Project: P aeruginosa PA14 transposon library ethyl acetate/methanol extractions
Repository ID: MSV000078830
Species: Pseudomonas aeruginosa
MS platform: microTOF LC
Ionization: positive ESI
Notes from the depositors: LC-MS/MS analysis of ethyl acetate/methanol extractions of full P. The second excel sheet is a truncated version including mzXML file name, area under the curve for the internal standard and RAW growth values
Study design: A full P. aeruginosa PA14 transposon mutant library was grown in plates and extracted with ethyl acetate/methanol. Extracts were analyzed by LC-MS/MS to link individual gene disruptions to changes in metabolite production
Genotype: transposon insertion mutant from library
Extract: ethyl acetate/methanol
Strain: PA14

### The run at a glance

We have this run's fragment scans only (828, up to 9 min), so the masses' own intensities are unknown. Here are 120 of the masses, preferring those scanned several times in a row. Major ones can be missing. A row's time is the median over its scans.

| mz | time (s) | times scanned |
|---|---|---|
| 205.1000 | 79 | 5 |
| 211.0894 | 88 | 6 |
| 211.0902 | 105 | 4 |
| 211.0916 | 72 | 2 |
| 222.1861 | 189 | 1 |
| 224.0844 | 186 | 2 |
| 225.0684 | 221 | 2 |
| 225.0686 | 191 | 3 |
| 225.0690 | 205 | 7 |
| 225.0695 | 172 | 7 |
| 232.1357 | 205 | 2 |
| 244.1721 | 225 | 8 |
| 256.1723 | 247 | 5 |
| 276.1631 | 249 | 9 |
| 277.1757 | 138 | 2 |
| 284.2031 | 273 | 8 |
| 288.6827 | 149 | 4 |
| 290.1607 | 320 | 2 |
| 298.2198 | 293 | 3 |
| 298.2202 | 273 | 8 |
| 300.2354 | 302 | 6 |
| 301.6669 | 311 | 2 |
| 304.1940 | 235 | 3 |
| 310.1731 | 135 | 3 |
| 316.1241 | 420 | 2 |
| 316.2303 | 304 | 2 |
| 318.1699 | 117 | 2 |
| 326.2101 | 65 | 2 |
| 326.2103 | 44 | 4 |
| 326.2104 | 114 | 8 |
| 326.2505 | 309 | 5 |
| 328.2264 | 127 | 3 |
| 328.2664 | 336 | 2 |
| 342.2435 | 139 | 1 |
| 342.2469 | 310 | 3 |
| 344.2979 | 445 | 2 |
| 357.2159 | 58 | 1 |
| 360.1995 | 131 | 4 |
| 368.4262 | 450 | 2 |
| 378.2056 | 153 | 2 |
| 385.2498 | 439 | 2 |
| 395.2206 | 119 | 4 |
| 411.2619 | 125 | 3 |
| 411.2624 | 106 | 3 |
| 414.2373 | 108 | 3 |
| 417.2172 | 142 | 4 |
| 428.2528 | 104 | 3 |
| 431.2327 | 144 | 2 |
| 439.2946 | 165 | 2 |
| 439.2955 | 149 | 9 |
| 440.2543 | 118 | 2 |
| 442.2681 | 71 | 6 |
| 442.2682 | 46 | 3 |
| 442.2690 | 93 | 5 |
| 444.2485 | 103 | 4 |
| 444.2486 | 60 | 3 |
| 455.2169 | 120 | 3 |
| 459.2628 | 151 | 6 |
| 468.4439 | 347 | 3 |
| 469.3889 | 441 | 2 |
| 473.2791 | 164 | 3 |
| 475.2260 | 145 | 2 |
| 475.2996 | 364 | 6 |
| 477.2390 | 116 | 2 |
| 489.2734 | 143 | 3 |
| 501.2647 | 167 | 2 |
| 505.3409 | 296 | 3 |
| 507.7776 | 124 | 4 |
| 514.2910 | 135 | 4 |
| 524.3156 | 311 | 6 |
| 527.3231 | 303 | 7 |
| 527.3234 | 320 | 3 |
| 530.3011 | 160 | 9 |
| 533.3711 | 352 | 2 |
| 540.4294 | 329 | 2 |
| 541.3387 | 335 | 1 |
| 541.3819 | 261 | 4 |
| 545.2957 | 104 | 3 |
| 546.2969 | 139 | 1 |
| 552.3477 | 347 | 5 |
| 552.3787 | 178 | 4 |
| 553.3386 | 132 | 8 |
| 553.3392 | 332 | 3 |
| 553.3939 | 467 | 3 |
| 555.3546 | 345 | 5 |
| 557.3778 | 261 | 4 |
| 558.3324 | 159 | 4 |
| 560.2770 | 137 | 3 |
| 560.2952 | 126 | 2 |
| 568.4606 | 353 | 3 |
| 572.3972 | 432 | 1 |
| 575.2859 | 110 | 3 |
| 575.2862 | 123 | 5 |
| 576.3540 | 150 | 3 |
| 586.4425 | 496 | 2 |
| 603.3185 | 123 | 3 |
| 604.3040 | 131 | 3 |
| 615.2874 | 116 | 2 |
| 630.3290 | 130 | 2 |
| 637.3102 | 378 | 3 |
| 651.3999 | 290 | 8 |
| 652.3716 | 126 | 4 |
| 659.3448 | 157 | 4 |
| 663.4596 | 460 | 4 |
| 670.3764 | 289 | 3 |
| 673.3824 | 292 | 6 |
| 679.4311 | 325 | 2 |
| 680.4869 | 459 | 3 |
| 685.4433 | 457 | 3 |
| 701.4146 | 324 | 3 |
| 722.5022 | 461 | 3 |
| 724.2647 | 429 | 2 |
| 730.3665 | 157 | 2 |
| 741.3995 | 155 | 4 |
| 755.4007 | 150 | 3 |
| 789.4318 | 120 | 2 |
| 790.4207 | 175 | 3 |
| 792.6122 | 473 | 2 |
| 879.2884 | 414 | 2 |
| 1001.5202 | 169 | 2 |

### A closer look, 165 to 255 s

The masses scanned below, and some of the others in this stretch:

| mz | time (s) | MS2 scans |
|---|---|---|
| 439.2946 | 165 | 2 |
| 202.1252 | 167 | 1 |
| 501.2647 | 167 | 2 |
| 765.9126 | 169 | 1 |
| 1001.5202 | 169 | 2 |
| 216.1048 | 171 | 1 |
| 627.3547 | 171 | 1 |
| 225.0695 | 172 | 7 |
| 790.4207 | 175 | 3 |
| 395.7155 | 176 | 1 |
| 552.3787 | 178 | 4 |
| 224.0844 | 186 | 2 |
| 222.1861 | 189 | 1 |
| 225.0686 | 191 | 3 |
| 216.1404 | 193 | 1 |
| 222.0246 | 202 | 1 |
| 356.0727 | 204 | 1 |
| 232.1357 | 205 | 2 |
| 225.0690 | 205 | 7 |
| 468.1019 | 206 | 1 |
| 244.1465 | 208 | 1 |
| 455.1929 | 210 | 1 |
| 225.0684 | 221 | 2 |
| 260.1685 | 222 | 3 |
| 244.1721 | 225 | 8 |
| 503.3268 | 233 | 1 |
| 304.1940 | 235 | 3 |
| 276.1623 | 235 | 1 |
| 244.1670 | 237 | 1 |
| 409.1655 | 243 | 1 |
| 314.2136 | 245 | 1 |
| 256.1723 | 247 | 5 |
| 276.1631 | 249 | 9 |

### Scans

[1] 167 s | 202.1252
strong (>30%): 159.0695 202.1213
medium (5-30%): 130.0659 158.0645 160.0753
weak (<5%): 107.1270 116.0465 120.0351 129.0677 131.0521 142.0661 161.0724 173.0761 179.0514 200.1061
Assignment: [M+H]+ of C13H15NO, probably 2-butyl-1H-quinolin-4-one, CCCCc1cc(=O)c2ccccc2[nH]1. Estimated probability 0.73. Likely class: Quinolines and derivatives.
Possible structures for C13H15NO [M+H]+ (probability):
- 2-butyl-1H-quinolin-4-one, CCCCc1cc(=O)c2ccccc2[nH]1, p=0.73
- 2-(2-methylpropyl)-1H-quinolin-4-one, CC(C)Cc1cc(=O)c2ccccc2[nH]1, p=0.03
- something else, p=0.24
Fragment ions:
- 130.0659 C9H8N+ (loss of C4H8O)
- 202.1213 C13H16NO+ (precursor)

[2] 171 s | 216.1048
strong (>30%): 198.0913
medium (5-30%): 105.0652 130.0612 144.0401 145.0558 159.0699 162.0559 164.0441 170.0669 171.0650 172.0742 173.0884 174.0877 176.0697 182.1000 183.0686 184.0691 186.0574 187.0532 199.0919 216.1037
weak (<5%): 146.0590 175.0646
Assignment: Ion C13H14NO2+, likely [M+H]+ of C13H13NO2; structure open. A better scan would help confirm this. Estimated probability 0.76.
Fragment ions:
- 146.0590 C9H8NO+ (loss of C4H6O)
- 162.0559 C9H8NO2+ (loss of C4H6)
- 172.0742 C11H10NO+ (loss of C2H4O)
- 176.0697 C10H10NO2+ (loss of C3H4)
- 198.0913 C13H12NO+ (loss of H2O)
- 216.1037 C13H14NO2+ (precursor)

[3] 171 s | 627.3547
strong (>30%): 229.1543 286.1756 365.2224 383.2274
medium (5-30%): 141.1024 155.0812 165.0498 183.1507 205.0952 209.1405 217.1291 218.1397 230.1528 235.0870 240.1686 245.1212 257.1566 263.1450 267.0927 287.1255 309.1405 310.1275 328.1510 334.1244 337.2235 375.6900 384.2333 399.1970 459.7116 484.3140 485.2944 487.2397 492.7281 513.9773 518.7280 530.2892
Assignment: Tentative composition C32H47N6O7+. A better scan would help confirm this. Estimated probability 0.72.
Possible structures for C32H46N6O7 [M+H]+ (probability):
- Isoleucine, L-prolyl-phenylalanyl-prolylglycyl-prolyl-, CCC(C)C(NC(=O)C1CCCN1C(=O)CNC(=O)C1CCCN1C(=O)C(Cc1ccccc1)NC(=O)C1CCCN1)C(=O)O, p=0.27
- something else, p=0.73
Fragment ions:
- 141.1024 C7H13N2O+
- 155.0812 C7H11N2O2+
- 165.0498 C4H9N2O5+
- 183.1507 C10H19N2O+
- 217.1291 C8H17N4O3+
- 229.1543 C11H21N2O3+
- 230.1528 C15H20NO+
- 235.0870 C15H11N2O+
- 286.1756 C13H24N3O4+
- 334.1244 C24H16NO+
- 399.1970 C16H27N6O6+
- 487.2397 C26H35N2O7+
- 530.2892 C28H40N3O7+ (loss of C4H7N3)

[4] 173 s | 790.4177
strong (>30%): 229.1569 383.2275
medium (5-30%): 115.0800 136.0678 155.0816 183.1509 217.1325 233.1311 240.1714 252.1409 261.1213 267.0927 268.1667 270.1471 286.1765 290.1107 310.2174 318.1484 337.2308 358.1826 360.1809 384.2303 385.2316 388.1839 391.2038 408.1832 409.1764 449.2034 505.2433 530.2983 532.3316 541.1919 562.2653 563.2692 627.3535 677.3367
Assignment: [M+H]+ of C41H55N7O9; a weak lead is CCC(C)C(NC(=O)C1CCCN1C(=O)CNC(=O)C1CCCN1C(=O)C(Cc1ccccc1)NC(=O)C1CCCN1C(=O)C(N)Cc1ccc(O)cc1)C(=O)O or something close to it. Estimated probability 0.61.
Fragment ions:
- 155.0816 C7H11N2O2+
- 183.1509 C10H19N2O+
- 217.1325 C13H17N2O+
- 240.1714 C12H22N3O2+

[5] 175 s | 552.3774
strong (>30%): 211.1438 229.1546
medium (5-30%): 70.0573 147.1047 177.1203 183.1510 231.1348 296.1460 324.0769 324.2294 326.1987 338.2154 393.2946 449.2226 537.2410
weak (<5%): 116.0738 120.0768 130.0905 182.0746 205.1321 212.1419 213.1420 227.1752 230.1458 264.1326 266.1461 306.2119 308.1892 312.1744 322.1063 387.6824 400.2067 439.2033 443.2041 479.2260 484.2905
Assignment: Tentative composition C28H50N5O6+. Estimated probability 0.64.
Possible structures for C28H49N5O6 [M+H]+ (probability):
- CCC(C)C(N)C(=O)N1CCCC1C(=O)NC(C(=O)N1CCCC1C(=O)NC(C(=O)O)C(C)CC)C(C)CC (in silico), p=0.20
- something else, p=0.80
Fragment ions:
- 120.0768 C3H10N3O2+
- 183.1510 C10H19N2O+
- 211.1438 C11H19N2O2+
- 212.1419 C15H18N+
- 227.1752 C12H23N2O2+
- 229.1546 C11H21N2O3+
- 231.1348 C10H19N2O4+
- 266.1461 C8H20N5O5+
- 306.2119 C12H28N5O4+
- 324.2294 C17H30N3O3+
- 326.1987 C17H28NO5+

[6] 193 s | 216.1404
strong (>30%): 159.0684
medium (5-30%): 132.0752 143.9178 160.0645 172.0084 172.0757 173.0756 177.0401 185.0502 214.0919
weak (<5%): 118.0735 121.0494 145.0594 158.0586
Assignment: Ion C14H18NO+, likely [M+H]+ of C14H17NO; structure open. A better scan would help confirm this. Estimated probability 0.76.
Fragment ions:
- 158.0586 C10H8NO+ (loss of C4H10)
- 172.0757 C11H10NO+ (loss of C3H8)

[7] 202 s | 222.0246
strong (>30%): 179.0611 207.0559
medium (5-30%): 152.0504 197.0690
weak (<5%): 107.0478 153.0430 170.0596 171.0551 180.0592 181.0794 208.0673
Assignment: Likely calcium adduct ion: CaC9H12NOS+. A better scan would help confirm this. Estimated probability 0.60.

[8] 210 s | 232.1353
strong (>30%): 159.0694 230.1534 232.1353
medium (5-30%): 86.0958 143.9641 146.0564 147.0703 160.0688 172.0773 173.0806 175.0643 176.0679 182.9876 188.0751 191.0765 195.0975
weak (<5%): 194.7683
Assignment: Composition C14H18NO2+; not identified further. A better scan would help confirm this.

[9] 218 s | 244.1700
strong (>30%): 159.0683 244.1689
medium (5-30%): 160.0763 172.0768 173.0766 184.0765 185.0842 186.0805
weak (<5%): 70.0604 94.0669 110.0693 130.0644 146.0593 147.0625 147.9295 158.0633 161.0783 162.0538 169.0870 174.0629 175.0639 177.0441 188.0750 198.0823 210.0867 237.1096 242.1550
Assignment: [M+H]+ of C16H21NO, probably HHQ, CCCCCCCc1cc(=O)c2ccccc2[nH]1. A better scan would help confirm this. Estimated probability 0.88.
Possible structures for C16H21NO [M+H]+ (probability):
- HHQ, CCCCCCCc1cc(=O)c2ccccc2[nH]1, p=0.88
- something else, p=0.12
Fragment ions:
- 130.0644 C9H8N+
- 160.0763 C10H10NO+ (loss of C6H12)
- 172.0768 C11H10NO+ (loss of C5H12)
- 244.1689 C16H22NO+ (precursor)

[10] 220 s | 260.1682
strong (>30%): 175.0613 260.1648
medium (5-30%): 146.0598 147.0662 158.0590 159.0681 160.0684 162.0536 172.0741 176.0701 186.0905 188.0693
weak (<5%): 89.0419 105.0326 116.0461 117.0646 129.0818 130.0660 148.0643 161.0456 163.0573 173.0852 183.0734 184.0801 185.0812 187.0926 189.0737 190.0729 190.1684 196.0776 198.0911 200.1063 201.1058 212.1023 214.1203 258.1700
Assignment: Likely calcium adduct ion: CaC15H26N+. Estimated probability 0.70.

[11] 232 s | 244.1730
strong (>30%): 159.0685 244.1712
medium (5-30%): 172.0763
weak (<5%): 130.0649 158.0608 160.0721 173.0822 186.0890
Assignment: [M+H]+ of C16H21NO, probably HHQ, CCCCCCCc1cc(=O)c2ccccc2[nH]1. A better scan would help confirm this. Estimated probability 0.84.
Possible structures for C16H21NO [M+H]+ (probability):
- HHQ, CCCCCCCc1cc(=O)c2ccccc2[nH]1, p=0.84
- something else, p=0.16
Fragment ions:
- 172.0763 C11H10NO+ (loss of C5H12)
- 244.1712 C16H22NO+ (precursor)

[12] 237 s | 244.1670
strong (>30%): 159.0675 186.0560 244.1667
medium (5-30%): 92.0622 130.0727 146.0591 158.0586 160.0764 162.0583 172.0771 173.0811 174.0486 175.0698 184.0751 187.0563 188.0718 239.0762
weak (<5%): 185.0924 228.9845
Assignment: Ion C16H22NO+, likely [M+H]+ of C16H21NO; structure open.

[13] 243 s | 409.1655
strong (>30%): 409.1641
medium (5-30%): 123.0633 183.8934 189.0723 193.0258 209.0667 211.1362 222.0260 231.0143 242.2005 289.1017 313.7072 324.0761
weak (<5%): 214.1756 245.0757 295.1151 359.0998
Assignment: Composition C22H26NaO6+; not identified further. This ion alone may not settle the call.

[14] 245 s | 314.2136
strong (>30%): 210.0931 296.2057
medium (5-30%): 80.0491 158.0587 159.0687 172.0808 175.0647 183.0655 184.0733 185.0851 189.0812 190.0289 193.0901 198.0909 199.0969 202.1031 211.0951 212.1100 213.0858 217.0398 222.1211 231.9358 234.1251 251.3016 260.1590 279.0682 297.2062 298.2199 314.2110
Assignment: Tentative composition C20H28NO2+.

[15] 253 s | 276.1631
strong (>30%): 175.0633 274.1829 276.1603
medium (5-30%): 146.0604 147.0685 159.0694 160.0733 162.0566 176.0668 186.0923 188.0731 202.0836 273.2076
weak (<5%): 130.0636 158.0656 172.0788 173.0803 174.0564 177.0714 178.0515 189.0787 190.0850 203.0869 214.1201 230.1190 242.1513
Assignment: Ion C16H22NO3+, likely [M+H]+ of C16H21NO3; structure open. Estimated probability 0.80. Likely class: Quinolines and derivatives. A better scan would help confirm this.
Possible structures (probability):
- 2-heptyl-1,3-dihydroxyquinolin-4-one, CCCCCCCc1c(O)c(=O)c2ccccc2n1O as [M+H]+, p=0.11
- 1-hydroxy-2-(7-hydroxyheptyl)quinolin-1-ium-4-ol, OCCCCCCCc1cc(O)c2ccccc2[n+]1O as [M+H]+, p=0.09
- 3-hydroxy-2-(7-hydroxyheptyl)-1H-quinolin-4-one, OCCCCCCCc1nc2ccccc2c(O)c1O as [M+H]+ (in silico), p=0.09
- something else, p=0.71
Fragment ions:
- 146.0604 C9H8NO+
- 162.0566 C9H8NO2+
- 186.0923 C12H12NO+ (loss of C4H10O2)
- 230.1190 C14H16NO2+ (loss of C2H6O)
- 276.1603 C16H22NO3+ (precursor)

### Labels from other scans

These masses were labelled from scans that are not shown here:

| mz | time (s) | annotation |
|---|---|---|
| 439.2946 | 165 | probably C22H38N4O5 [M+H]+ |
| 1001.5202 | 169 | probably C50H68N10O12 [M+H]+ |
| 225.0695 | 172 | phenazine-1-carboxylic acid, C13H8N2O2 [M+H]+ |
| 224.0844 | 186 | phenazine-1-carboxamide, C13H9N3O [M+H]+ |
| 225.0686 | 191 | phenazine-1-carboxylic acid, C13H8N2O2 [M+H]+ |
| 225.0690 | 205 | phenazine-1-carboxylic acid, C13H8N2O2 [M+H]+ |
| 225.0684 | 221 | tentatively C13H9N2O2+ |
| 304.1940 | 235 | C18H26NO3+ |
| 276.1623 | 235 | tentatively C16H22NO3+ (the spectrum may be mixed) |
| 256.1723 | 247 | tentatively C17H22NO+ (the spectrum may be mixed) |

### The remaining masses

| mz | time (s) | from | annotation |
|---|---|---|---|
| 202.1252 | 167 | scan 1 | likely 2-butyl-1H-quinolin-4-one, C13H15NO [M+H]+ |
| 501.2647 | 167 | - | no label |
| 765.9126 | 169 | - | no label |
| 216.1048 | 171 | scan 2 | probably C13H13NO2 [M+H]+ |
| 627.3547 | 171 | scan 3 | tentatively C32H47N6O7+ |
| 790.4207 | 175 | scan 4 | tentatively CCC(C)C(NC(=O)C1CCCN1C(=O)CNC(=O)C1CCCN1C(=O)C(Cc1ccccc1)NC(=O)C1CCCN1C(=O)C(N)Cc1ccc(O)cc1)C(=O)O or an isomer, C41H55N7O9 [M+H]+ |
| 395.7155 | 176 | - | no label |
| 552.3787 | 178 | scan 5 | tentatively C28H50N5O6+ |
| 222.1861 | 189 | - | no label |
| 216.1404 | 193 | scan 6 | probably C14H17NO [M+H]+ |
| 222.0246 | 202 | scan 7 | probably a calcium adduct ion |
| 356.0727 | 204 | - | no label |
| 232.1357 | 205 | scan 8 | probably C14H18NO2+ |
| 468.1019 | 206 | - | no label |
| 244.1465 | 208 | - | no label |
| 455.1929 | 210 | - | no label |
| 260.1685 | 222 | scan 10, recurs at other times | probably a calcium adduct ion (perhaps background, or a peak's tail) |
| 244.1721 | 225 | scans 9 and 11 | likely HHQ, C16H21NO [M+H]+ |
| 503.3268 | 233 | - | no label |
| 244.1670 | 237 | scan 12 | probably C16H21NO [M+H]+ |
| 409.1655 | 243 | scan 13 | probably C22H26NaO6+ |
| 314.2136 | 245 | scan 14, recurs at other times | tentatively C20H28NO2+ (perhaps background, or a peak's tail) |
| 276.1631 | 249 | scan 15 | probably C16H21NO3 [M+H]+ |